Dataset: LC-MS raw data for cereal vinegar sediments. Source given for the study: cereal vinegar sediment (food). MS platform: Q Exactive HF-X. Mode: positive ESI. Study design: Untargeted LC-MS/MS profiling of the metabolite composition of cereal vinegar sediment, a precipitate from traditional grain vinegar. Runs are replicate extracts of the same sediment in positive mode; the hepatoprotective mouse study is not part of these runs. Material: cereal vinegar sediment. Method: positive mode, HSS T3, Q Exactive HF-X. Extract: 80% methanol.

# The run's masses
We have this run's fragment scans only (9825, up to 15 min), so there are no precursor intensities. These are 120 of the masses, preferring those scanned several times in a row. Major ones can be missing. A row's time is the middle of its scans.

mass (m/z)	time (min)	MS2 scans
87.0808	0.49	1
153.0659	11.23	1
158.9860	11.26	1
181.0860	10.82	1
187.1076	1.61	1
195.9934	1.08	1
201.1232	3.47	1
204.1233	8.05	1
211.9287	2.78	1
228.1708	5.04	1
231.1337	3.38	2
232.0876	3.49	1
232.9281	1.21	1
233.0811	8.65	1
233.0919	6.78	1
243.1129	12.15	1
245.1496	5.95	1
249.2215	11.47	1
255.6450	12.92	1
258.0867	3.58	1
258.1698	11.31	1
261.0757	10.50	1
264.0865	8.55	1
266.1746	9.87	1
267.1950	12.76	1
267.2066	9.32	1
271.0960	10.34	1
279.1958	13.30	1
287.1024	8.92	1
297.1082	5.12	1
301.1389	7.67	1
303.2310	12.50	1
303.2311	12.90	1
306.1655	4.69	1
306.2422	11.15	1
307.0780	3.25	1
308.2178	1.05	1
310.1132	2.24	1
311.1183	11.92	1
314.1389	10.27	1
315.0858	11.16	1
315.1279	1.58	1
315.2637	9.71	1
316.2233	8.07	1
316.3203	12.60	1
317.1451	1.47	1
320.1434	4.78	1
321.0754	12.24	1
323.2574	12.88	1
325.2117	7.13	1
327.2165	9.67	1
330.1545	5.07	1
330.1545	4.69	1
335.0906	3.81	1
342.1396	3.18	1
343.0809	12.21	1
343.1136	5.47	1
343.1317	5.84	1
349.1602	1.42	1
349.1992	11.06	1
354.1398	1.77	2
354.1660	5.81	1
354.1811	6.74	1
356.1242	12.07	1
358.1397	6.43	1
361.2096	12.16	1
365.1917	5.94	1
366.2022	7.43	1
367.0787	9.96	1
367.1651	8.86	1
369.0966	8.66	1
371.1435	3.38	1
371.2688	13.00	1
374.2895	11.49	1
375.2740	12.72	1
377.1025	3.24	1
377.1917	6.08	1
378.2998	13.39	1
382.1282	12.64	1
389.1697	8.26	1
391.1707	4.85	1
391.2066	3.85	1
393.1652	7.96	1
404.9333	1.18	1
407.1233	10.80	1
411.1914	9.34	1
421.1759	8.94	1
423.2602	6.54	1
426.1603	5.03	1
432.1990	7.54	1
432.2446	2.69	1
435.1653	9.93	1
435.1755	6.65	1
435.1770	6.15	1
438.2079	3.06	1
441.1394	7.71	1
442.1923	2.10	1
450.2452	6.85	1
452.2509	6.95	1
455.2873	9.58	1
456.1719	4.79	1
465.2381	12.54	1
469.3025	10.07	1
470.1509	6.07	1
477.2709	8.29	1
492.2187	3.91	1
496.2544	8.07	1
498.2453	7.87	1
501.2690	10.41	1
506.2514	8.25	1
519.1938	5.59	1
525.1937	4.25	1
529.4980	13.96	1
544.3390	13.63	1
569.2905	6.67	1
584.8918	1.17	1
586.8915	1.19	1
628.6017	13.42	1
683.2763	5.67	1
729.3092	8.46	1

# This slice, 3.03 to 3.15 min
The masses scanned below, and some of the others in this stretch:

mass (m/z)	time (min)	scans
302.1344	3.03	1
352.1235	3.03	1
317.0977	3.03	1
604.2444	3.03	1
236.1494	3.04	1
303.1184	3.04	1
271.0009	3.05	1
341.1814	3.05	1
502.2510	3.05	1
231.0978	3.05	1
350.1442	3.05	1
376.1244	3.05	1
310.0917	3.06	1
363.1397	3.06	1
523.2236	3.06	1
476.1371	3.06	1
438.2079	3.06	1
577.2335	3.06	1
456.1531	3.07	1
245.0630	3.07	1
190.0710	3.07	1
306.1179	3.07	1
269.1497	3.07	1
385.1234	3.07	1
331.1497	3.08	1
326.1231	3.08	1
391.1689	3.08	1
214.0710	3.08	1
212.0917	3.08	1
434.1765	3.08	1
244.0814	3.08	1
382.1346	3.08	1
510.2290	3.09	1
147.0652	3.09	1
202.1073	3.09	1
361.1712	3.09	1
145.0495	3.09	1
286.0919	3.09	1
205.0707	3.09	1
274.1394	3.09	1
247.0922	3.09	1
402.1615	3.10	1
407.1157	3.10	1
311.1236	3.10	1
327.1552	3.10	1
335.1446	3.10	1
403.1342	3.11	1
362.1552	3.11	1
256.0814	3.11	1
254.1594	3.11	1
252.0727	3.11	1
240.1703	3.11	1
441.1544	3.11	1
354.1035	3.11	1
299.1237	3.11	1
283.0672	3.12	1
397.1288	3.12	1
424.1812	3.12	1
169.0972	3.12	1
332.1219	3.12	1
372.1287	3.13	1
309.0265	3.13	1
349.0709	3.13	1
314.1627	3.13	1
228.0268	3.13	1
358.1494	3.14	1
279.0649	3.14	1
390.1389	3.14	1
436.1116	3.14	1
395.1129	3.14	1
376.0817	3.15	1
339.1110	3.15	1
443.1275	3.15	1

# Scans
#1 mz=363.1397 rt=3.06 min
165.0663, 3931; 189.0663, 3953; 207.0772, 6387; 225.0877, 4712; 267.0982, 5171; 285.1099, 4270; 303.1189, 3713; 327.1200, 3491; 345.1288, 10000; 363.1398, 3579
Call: Ion C14H23N2O9+, likely [M+H]+ of C14H22N2O9; structure open. Confidence 0.99.
Fragment ions: 165.0663 = C8H9N2O2+; 189.0663 = C10H9N2O2+; 225.0877 = C10H13N2O4+; 267.0982 = C12H15N2O5+; 285.1099 = C12H17N2O6+ (C2H6O3 lost); 303.1189 = C12H19N2O7+ (C2H4O2 lost); 327.1200 = C14H19N2O7+ (2 H2O lost); 363.1398 = C14H23N2O9+ precursor

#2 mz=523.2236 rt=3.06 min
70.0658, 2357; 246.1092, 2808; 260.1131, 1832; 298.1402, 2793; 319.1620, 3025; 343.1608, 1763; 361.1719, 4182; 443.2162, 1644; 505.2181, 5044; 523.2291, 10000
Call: Neutral losses: C6H10O5 to 361.1719, C6H12O6 to 343.1608. Fragments with one fitting formula: 70.0658 C4H8N+. Often a marker: 70.0658 (proline immonium); isomers are possible. Formula candidates: C20H35N4O12+, score 0.14.

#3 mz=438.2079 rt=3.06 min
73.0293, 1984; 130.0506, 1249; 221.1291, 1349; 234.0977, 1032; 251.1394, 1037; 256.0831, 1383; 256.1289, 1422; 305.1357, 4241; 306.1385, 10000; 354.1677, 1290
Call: Tentative composition C17H32N3O10+. This ion alone may not settle the call.

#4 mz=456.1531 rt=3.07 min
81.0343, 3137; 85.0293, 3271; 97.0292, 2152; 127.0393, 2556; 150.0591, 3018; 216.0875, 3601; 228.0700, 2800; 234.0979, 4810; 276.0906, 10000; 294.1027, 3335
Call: Tentative composition C17H30NO11S+. This ion alone may not settle the call. Confidence 0.65.
Fragment ions: 81.0343 = C5H5O+; 85.0293 = C4H5O2+; 97.0292 = C5H5O2+; 127.0393 = C6H7O3+; 150.0591 = C5H12NO2S+; 216.0875 = C9H14NO5+; 228.0700 = C10H14NO3S+; 234.0979 = C9H16NO6+; 276.0906 = C11H18NO5S+; 294.1027 = C11H20NO6S+

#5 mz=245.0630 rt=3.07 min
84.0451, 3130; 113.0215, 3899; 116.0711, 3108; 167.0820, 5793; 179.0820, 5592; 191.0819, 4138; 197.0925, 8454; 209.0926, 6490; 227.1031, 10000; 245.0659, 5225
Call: Neutral losses: C5H8O4 to 113.0215.

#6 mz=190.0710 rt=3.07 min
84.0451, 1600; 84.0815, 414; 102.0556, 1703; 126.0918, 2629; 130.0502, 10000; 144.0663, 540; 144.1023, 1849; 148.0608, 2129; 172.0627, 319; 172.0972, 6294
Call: Tentatively N-acetyl-dl-glutamic acid, CC(=O)NC(CCC(=O)O)C(=O)O (C7H11NO5, [M+H]+). Confidence 0.57. Likely class: Carboxylic acids and derivatives.
Candidates for C7H11NO5 [M+H]+, with the chance of each: N-acetyl-dl-glutamic acid, CC(=O)NC(CCC(=O)O)C(=O)O 0.57; none of these 0.43
Fragment ions: 84.0451 = C4H6NO+; 84.0815 = C5H10N+; 102.0556 = C4H8NO2+ (C3H4O3 lost); 130.0502 = C5H8NO3+ (C2H4O2 lost); 144.0663 = C6H10NO3+ (CH2O2 lost); 148.0608 = C5H10NO4+ (C2H2O lost)

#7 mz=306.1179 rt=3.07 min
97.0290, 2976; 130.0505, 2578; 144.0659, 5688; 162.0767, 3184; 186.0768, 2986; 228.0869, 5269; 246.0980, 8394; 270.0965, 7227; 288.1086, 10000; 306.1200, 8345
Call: Ion formula C12H20NO8+; adduct and structure open. Confidence 0.99.
Fragment ions: 97.0290 = C5H5O2+; 130.0505 = C5H8NO3+; 144.0659 = C6H10NO3+; 162.0767 = C6H12NO4+; 186.0768 = C8H12NO4+; 228.0869 = C10H14NO5+ (C2H6O3 lost); 246.0980 = C10H16NO6+ (C2H4O2 lost); 288.1086 = C12H18NO7+ (H2O lost); 306.1200 = C12H20NO8+ precursor

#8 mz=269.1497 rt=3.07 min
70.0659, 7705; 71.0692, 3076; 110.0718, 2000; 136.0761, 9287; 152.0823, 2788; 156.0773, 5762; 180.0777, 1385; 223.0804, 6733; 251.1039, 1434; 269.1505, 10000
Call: Tentative composition C13H21N2O4+.

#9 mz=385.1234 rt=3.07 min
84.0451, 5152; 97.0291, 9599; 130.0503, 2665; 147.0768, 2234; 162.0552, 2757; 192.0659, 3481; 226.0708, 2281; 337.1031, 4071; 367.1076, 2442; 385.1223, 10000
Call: Ion C14H22N2NaO9+, likely [M+Na]+ of C14H22N2O9; structure open. This ion alone may not settle the call. Confidence 0.73.
Fragment ions: 84.0451 = C4H6NO+; 97.0291 = C5H5O2+; 130.0503 = C5H8NO3+; 147.0768 = C5H11N2O3+; 162.0552 = C9H8NO2+; 192.0659 = C10H10NO3+; 337.1031 = C13H18N2NaO7+ (CH4O2 lost); 385.1223 = C14H22N2NaO9+ precursor

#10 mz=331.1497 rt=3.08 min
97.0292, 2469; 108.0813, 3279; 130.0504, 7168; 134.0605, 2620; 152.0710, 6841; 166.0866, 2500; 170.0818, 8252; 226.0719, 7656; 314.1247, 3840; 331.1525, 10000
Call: Ion formula C14H23N2O7+; adduct and structure open. Confidence 0.98.
Fragment ions: 97.0292 = C5H5O2+; 108.0813 = C7H10N+; 130.0504 = C5H8NO3+; 134.0605 = C8H8NO+; 152.0710 = C8H10NO2+; 166.0866 = C9H12NO2+; 170.0818 = C8H12NO3+; 226.0719 = C10H12NO5+; 314.1247 = C14H20NO7+ (NH3 lost); 331.1525 = C14H23N2O7+ precursor

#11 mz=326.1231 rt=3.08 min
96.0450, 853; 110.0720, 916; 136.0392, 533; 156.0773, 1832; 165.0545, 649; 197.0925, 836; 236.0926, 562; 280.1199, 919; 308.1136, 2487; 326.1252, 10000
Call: Tentative composition C15H20NO7+. Confidence 0.86.
Fragment ions: 96.0450 = C5H6NO+; 136.0392 = C7H6NO2+; 165.0545 = C9H9O3+; 236.0926 = C12H14NO4+ (C3H6O3 lost); 280.1199 = C14H18NO5+ (CH2O2 lost); 308.1136 = C15H18NO6+ (H2O lost); 326.1252 = C15H20NO7+ precursor

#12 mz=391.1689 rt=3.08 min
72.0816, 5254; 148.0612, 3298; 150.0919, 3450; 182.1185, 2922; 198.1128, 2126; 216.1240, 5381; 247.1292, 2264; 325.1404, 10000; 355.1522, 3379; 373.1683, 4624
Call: Fragments with one fitting formula: 150.0919 C9H12NO+, 148.0612 C5H10NO4+, 72.0816 C4H10N+.

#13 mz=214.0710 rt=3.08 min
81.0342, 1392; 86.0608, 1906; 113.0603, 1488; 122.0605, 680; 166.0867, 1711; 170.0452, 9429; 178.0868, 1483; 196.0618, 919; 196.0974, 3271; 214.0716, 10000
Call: Ion formula C9H12NO5+; adduct and structure open. Confidence 0.99.
Fragment ions: 81.0342 = C5H5O+; 86.0608 = C4H8NO+; 113.0603 = C6H9O2+; 122.0605 = C7H8NO+ (C2H4O4 lost); 170.0452 = C7H8NO4+ (C2H4O lost); 196.0618 = C9H10NO4+ (H2O lost); 214.0716 = C9H12NO5+ precursor

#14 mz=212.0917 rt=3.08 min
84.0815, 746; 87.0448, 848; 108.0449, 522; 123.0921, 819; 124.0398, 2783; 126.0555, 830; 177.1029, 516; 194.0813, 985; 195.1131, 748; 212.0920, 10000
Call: Ion formula C10H14NO4+; adduct and structure open. Confidence 1.00.
Fragment ions: 84.0815 = C5H10N+; 87.0448 = C4H7O2+; 108.0449 = C6H6NO+; 124.0398 = C6H6NO2+ (C4H8O2 lost); 126.0555 = C6H8NO2+ (C4H6O2 lost); 194.0813 = C10H12NO3+ (H2O lost); 212.0920 = C10H14NO4+ precursor

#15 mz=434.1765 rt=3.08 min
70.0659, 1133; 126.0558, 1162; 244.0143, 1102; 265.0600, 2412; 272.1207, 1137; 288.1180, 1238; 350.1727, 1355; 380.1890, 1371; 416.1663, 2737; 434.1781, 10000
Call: Fragments with one fitting formula: 126.0558 C6H8NO2+, 70.0659 C4H8N+. Often a marker: 70.0659 (proline immonium); isomers are possible.

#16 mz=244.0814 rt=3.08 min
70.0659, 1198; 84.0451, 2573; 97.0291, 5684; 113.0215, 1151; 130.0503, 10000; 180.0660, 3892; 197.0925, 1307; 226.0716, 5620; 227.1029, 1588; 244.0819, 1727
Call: Ion C10H14NO6+, likely [M+H]+ of C10H13NO6; structure open. Confidence 0.98. Likely class: Carboxylic acids and derivatives.
Fragment ions: 70.0659 = C4H8N+; 84.0451 = C4H6NO+; 97.0291 = C5H5O2+; 130.0503 = C5H8NO3+; 180.0660 = C9H10NO3+ (CH2O2 + H2O lost); 226.0716 = C10H12NO5+ (H2O lost); 244.0819 = C10H14NO6+ precursor

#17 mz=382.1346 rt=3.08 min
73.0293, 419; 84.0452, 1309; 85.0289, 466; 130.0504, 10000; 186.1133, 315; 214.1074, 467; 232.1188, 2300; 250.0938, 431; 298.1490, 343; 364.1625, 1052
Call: Fragments with one fitting formula: 130.0504 C5H8NO3+, 84.0452 C4H6NO+.

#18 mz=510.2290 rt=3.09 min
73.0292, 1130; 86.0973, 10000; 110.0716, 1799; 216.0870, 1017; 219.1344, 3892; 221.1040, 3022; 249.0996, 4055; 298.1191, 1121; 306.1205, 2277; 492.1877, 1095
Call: Tentative composition C20H36N3O12+. Confidence 0.80.
Fragment ions: 73.0292 = C3H5O2+; 86.0973 = C5H12N+; 110.0716 = C5H8N3+; 216.0870 = C9H14NO5+; 219.1344 = C9H19N2O4+; 306.1205 = C12H20NO8+

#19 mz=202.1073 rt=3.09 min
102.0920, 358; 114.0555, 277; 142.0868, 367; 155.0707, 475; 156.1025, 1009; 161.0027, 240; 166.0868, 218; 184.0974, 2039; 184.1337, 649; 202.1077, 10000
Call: Ion formula C9H16NO4+; adduct and structure open. Confidence 1.00.
Fragment ions: 102.0920 = C5H12NO+; 114.0555 = C5H8NO2+ (C4H8O2 lost); 142.0868 = C7H12NO2+ (C2H4O2 lost); 155.0707 = C8H11O3+ (CH5NO lost); 156.1025 = C8H14NO2+ (CH2O2 lost); 166.0868 = C9H12NO2+ (2 H2O lost); 184.0974 = C9H14NO3+ (H2O lost); 202.1077 = C9H16NO4+ precursor

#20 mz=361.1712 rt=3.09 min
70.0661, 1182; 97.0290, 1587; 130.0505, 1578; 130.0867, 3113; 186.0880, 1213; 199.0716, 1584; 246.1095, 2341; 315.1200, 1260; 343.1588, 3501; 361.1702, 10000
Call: Fragments with one fitting formula: 130.0867 C6H12NO2+, 130.0505 C5H8NO3+, 97.0290 C5H5O2+, 70.0661 C4H8N+. Often a marker: 70.0661 (proline immonium); isomers are possible.

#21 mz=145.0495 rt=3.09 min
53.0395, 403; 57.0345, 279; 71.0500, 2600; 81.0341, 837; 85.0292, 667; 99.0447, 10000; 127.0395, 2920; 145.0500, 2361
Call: Ion formula C6H9O4+; adduct and structure open. Confidence 1.00.
Fragment ions: 53.0395 = C4H5+ (C2H4O4 lost); 71.0500 = C4H7O+ (C2H2O3 lost); 81.0341 = C5H5O+ (CH2O2 + H2O lost); 85.0292 = C4H5O2+ (C2H4O2 lost); 99.0447 = C5H7O2+ (CH2O2 lost); 127.0395 = C6H7O3+ (H2O lost); 145.0500 = C6H9O4+ precursor

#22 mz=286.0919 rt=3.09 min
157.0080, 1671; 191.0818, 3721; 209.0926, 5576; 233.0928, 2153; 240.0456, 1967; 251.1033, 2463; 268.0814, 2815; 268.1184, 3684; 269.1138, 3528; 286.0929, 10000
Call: Likely calcium adduct ion: CaC7H19N4O4Na+. Confidence 0.52.

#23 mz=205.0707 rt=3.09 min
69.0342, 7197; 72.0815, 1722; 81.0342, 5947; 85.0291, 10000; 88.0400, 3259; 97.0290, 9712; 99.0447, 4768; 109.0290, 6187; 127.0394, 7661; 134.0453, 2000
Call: Ion formula C8H13O6+; adduct and structure open. Confidence 1.00.
Fragment ions: 69.0342 = C4H5O+; 81.0342 = C5H5O+; 85.0291 = C4H5O2+; 97.0290 = C5H5O2+; 99.0447 = C5H7O2+; 109.0290 = C6H5O2+; 127.0394 = C6H7O3+ (C2H6O3 lost)

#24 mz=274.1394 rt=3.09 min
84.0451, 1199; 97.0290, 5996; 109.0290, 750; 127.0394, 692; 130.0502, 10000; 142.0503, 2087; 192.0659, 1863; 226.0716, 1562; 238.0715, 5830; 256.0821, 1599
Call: Tentative composition C11H20N3O5+. May be an in-source fragment. Confidence 0.79.
Fragment ions: 84.0451 = C4H6NO+; 97.0290 = C5H5O2+; 109.0290 = C6H5O2+; 127.0394 = C6H7O3+; 130.0502 = C5H8NO3+; 142.0503 = C6H8NO3+; 192.0659 = C10H10NO3+

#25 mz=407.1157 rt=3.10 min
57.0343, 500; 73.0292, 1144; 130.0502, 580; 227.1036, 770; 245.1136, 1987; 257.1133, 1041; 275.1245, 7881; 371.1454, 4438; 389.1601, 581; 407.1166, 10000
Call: Tentative composition C14H24NaO12+. This ion alone may not settle the call. Much of the strong signal is not assigned to this ion.

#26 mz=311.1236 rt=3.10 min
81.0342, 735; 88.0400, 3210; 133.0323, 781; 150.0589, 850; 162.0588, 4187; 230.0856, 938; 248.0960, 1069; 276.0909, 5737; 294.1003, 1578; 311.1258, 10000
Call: Fragments with one fitting formula: 88.0400 C3H6NO2+, 81.0342 C5H5O+.

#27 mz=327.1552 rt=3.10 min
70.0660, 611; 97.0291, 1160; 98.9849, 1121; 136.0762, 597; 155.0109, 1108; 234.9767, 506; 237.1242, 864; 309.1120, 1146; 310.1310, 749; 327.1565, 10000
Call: Tentative composition C15H23N2O6+. Confidence 0.52.
Fragment ions: 70.0660 = C4H8N+; 97.0291 = C5H5O2+; 136.0762 = C8H10NO+; 237.1242 = C12H17N2O3+ (C3H6O3 lost); 310.1310 = C15H20NO6+ (NH3 lost); 327.1565 = C15H23N2O6+ precursor

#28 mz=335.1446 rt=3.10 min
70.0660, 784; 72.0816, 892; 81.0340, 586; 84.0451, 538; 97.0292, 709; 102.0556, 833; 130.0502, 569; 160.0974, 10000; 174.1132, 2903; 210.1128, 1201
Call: Tentative composition C13H23N2O8+. Confidence 0.72.
Fragment ions: 70.0660 = C4H8N+; 72.0816 = C4H10N+; 81.0340 = C5H5O+; 84.0451 = C4H6NO+; 97.0292 = C5H5O2+; 102.0556 = C4H8NO2+; 130.0502 = C5H8NO3+; 160.0974 = C7H14NO3+; 174.1132 = C8H16NO3+; 210.1128 = C11H16NO3+

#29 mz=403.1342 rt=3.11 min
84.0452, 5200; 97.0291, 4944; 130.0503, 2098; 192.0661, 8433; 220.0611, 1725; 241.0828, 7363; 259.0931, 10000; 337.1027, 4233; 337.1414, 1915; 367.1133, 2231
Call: Neutral losses: C6H10O5 to 241.0828. Formula candidates: C16H23N2O10+, score 0.89. Top candidate: [M+H]+ of C16H22N2O10. Assuming C16H23N2O10+: peaks explained: 259.0931 C10H15N2O6+, 241.0828 C10H13N2O5+, 220.0611 C11H10NO4+, 192.0661 C10H10NO3+, 130.0503 C5H8NO3+, 97.0291 C5H5O2+, 84.0452 C4H6NO+.

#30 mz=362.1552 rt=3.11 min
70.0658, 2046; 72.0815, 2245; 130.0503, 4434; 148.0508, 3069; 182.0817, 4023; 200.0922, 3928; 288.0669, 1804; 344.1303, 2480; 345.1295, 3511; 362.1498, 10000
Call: Neutral losses: NH3 to 345.1295. Fragments with one fitting formula: 130.0503 C5H8NO3+, 72.0815 C4H10N+, 70.0658 C4H8N+. Often a marker: 70.0658 (proline immonium); isomers are possible.

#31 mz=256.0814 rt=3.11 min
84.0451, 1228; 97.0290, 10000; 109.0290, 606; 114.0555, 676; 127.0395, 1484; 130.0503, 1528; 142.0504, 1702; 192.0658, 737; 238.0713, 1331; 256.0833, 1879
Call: Ion formula C11H14NO6+; adduct and structure open. Confidence 0.99. Likely class: Carboxylic acids and derivatives.
Fragment ions: 84.0451 = C4H6NO+; 97.0290 = C5H5O2+; 109.0290 = C6H5O2+; 114.0555 = C5H8NO2+; 127.0395 = C6H7O3+; 130.0503 = C5H8NO3+; 142.0504 = C6H8NO3+; 192.0658 = C10H10NO3+ (CH2O2 + H2O lost); 238.0713 = C11H12NO5+ (H2O lost); 256.0833 = C11H14NO6+ precursor

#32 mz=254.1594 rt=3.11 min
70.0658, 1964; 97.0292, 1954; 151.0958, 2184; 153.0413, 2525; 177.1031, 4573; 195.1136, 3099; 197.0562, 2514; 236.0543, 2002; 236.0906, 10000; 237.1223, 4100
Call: Ion formula C10H24NO6+; adduct and structure open. This ion alone may not settle the call.

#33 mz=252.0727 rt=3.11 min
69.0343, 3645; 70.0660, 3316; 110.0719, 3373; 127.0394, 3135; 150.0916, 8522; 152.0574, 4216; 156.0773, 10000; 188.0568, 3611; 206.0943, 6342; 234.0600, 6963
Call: Neutral losses: CH2O2 + H2O to 188.0568. Fragments with one fitting formula: 156.0773 C6H10N3O2+, 110.0719 C5H8N3+. Often a marker: 110.0719 (histidine immonium); isomers are possible.

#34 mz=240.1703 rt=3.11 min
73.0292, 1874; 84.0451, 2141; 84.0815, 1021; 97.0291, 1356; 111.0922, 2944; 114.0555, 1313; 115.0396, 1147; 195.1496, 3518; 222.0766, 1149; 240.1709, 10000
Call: Neutral losses: CH3NO to 195.1496. Fragments with one fitting formula: 114.0555 C5H8NO2+, 111.0922 C6H11N2+, 97.0291 C5H5O2+, 84.0815 C5H10N+, 84.0451 C4H6NO+, 73.0292 C3H5O2+. Often a marker: 84.0815 (lysine or pipecolate immonium), 84.0451 (glutamate or glutamine fragment); isomers are possible. Formula candidates: C12H22N3O2+, score 0.33.

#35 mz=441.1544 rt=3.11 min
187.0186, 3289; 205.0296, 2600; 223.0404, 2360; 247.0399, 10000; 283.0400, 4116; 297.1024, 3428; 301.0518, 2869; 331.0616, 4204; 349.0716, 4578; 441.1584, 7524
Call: Unassigned.

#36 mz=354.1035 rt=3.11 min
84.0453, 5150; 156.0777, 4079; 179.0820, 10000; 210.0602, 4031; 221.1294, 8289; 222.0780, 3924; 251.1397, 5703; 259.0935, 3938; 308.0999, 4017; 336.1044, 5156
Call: Neutral losses: CH2O2 to 308.0999. Fragments with one fitting formula: 156.0777 C6H10N3O2+, 84.0453 C4H6NO+. Often a marker: 84.0453 (glutamate or glutamine fragment); isomers are possible.

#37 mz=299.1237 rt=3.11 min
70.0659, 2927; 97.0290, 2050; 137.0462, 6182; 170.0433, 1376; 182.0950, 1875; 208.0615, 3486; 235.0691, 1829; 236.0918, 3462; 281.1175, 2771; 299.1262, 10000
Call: Tentative composition C13H19N2O6+. This ion alone may not settle the call. Confidence 0.73.
Fragment ions: 70.0659 = C4H8N+; 97.0290 = C5H5O2+; 182.0950 = C10H14O3+•; 208.0615 = C10H10NO4+ (C3H9NO2 lost); 299.1262 = C13H19N2O6+ precursor

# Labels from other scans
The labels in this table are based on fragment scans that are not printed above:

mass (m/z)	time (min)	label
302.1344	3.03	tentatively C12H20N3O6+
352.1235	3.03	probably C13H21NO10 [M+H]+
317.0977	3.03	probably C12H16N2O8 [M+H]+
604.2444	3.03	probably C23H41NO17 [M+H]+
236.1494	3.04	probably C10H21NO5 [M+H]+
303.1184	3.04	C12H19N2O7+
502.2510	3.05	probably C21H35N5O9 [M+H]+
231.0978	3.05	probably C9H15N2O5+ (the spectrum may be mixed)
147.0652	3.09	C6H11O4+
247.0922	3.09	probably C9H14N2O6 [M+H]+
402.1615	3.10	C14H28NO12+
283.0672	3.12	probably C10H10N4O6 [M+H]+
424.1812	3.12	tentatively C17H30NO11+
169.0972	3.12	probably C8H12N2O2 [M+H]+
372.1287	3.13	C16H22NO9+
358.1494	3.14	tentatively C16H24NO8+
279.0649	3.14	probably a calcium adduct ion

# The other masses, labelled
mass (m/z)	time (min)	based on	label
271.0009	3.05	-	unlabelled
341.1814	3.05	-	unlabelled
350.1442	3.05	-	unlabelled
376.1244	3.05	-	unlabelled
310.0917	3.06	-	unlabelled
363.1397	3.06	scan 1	probably C14H22N2O9 [M+H]+
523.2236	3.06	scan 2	unlabelled
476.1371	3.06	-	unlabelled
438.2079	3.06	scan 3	tentatively C17H32N3O10+
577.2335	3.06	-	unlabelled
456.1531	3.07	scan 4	tentatively C17H30NO11S+
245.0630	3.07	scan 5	unlabelled
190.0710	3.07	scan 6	tentatively N-acetyl-dl-glutamic acid, C7H11NO5 [M+H]+
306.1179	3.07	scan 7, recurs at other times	C12H20NO8+ (perhaps background, or a peak's tail)
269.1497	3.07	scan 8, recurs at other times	tentatively C13H21N2O4+ (perhaps background, or a peak's tail)
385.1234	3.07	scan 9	probably C14H22N2O9 [M+Na]+
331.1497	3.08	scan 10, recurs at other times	C14H23N2O7+ (perhaps background, or a peak's tail)
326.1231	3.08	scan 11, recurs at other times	tentatively C15H20NO7+ (perhaps background, or a peak's tail)
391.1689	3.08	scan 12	unlabelled
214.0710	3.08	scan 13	C9H12NO5+
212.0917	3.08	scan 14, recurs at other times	C10H14NO4+ (perhaps background, or a peak's tail)
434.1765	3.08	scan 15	unlabelled
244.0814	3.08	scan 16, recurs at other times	probably C10H13NO6 [M+H]+ (perhaps background, or a peak's tail)
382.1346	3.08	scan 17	unlabelled
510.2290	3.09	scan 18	tentatively C20H36N3O12+
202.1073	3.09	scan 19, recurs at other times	C9H16NO4+ (perhaps background, or a peak's tail)
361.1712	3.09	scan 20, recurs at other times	unlabelled (perhaps background, or a peak's tail)
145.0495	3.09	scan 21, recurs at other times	C6H9O4+ (perhaps background, or a peak's tail)
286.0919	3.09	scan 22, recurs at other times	probably a calcium adduct ion (perhaps background, or a peak's tail)
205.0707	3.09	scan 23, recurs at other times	C8H13O6+ (perhaps background, or a peak's tail)
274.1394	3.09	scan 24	tentatively C11H20N3O5+
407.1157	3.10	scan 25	tentatively C14H24NaO12+ (the spectrum may be mixed)
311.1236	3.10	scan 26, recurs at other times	unlabelled (perhaps background, or a peak's tail)
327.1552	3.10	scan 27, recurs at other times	tentatively C15H23N2O6+ (perhaps background, or a peak's tail)
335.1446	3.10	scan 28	tentatively C13H23N2O8+
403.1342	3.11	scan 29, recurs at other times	unlabelled (perhaps background, or a peak's tail)
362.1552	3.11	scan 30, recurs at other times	unlabelled (perhaps background, or a peak's tail)
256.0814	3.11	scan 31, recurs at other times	C11H14NO6+ (perhaps background, or a peak's tail)
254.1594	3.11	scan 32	probably C10H24NO6+
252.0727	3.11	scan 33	unlabelled
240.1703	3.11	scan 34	unlabelled
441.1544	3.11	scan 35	unlabelled
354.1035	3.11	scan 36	unlabelled
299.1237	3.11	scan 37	tentatively C13H19N2O6+
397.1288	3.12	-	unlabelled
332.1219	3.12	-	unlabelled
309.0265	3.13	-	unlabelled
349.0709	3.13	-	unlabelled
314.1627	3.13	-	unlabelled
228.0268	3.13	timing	probably [M+K]+ of the molecule that gives 190.0710 (tentatively N-acetyl-dl-glutamic acid)
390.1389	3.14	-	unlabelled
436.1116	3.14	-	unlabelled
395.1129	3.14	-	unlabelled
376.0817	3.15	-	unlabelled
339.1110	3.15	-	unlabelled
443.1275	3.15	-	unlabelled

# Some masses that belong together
- At 3.07 min, 2 masses probably come from one molecule, tentatively N-acetyl-dl-glutamic acid (C7H11NO5): 190.0710 [M+H]+ and 228.0268 [M+K]+.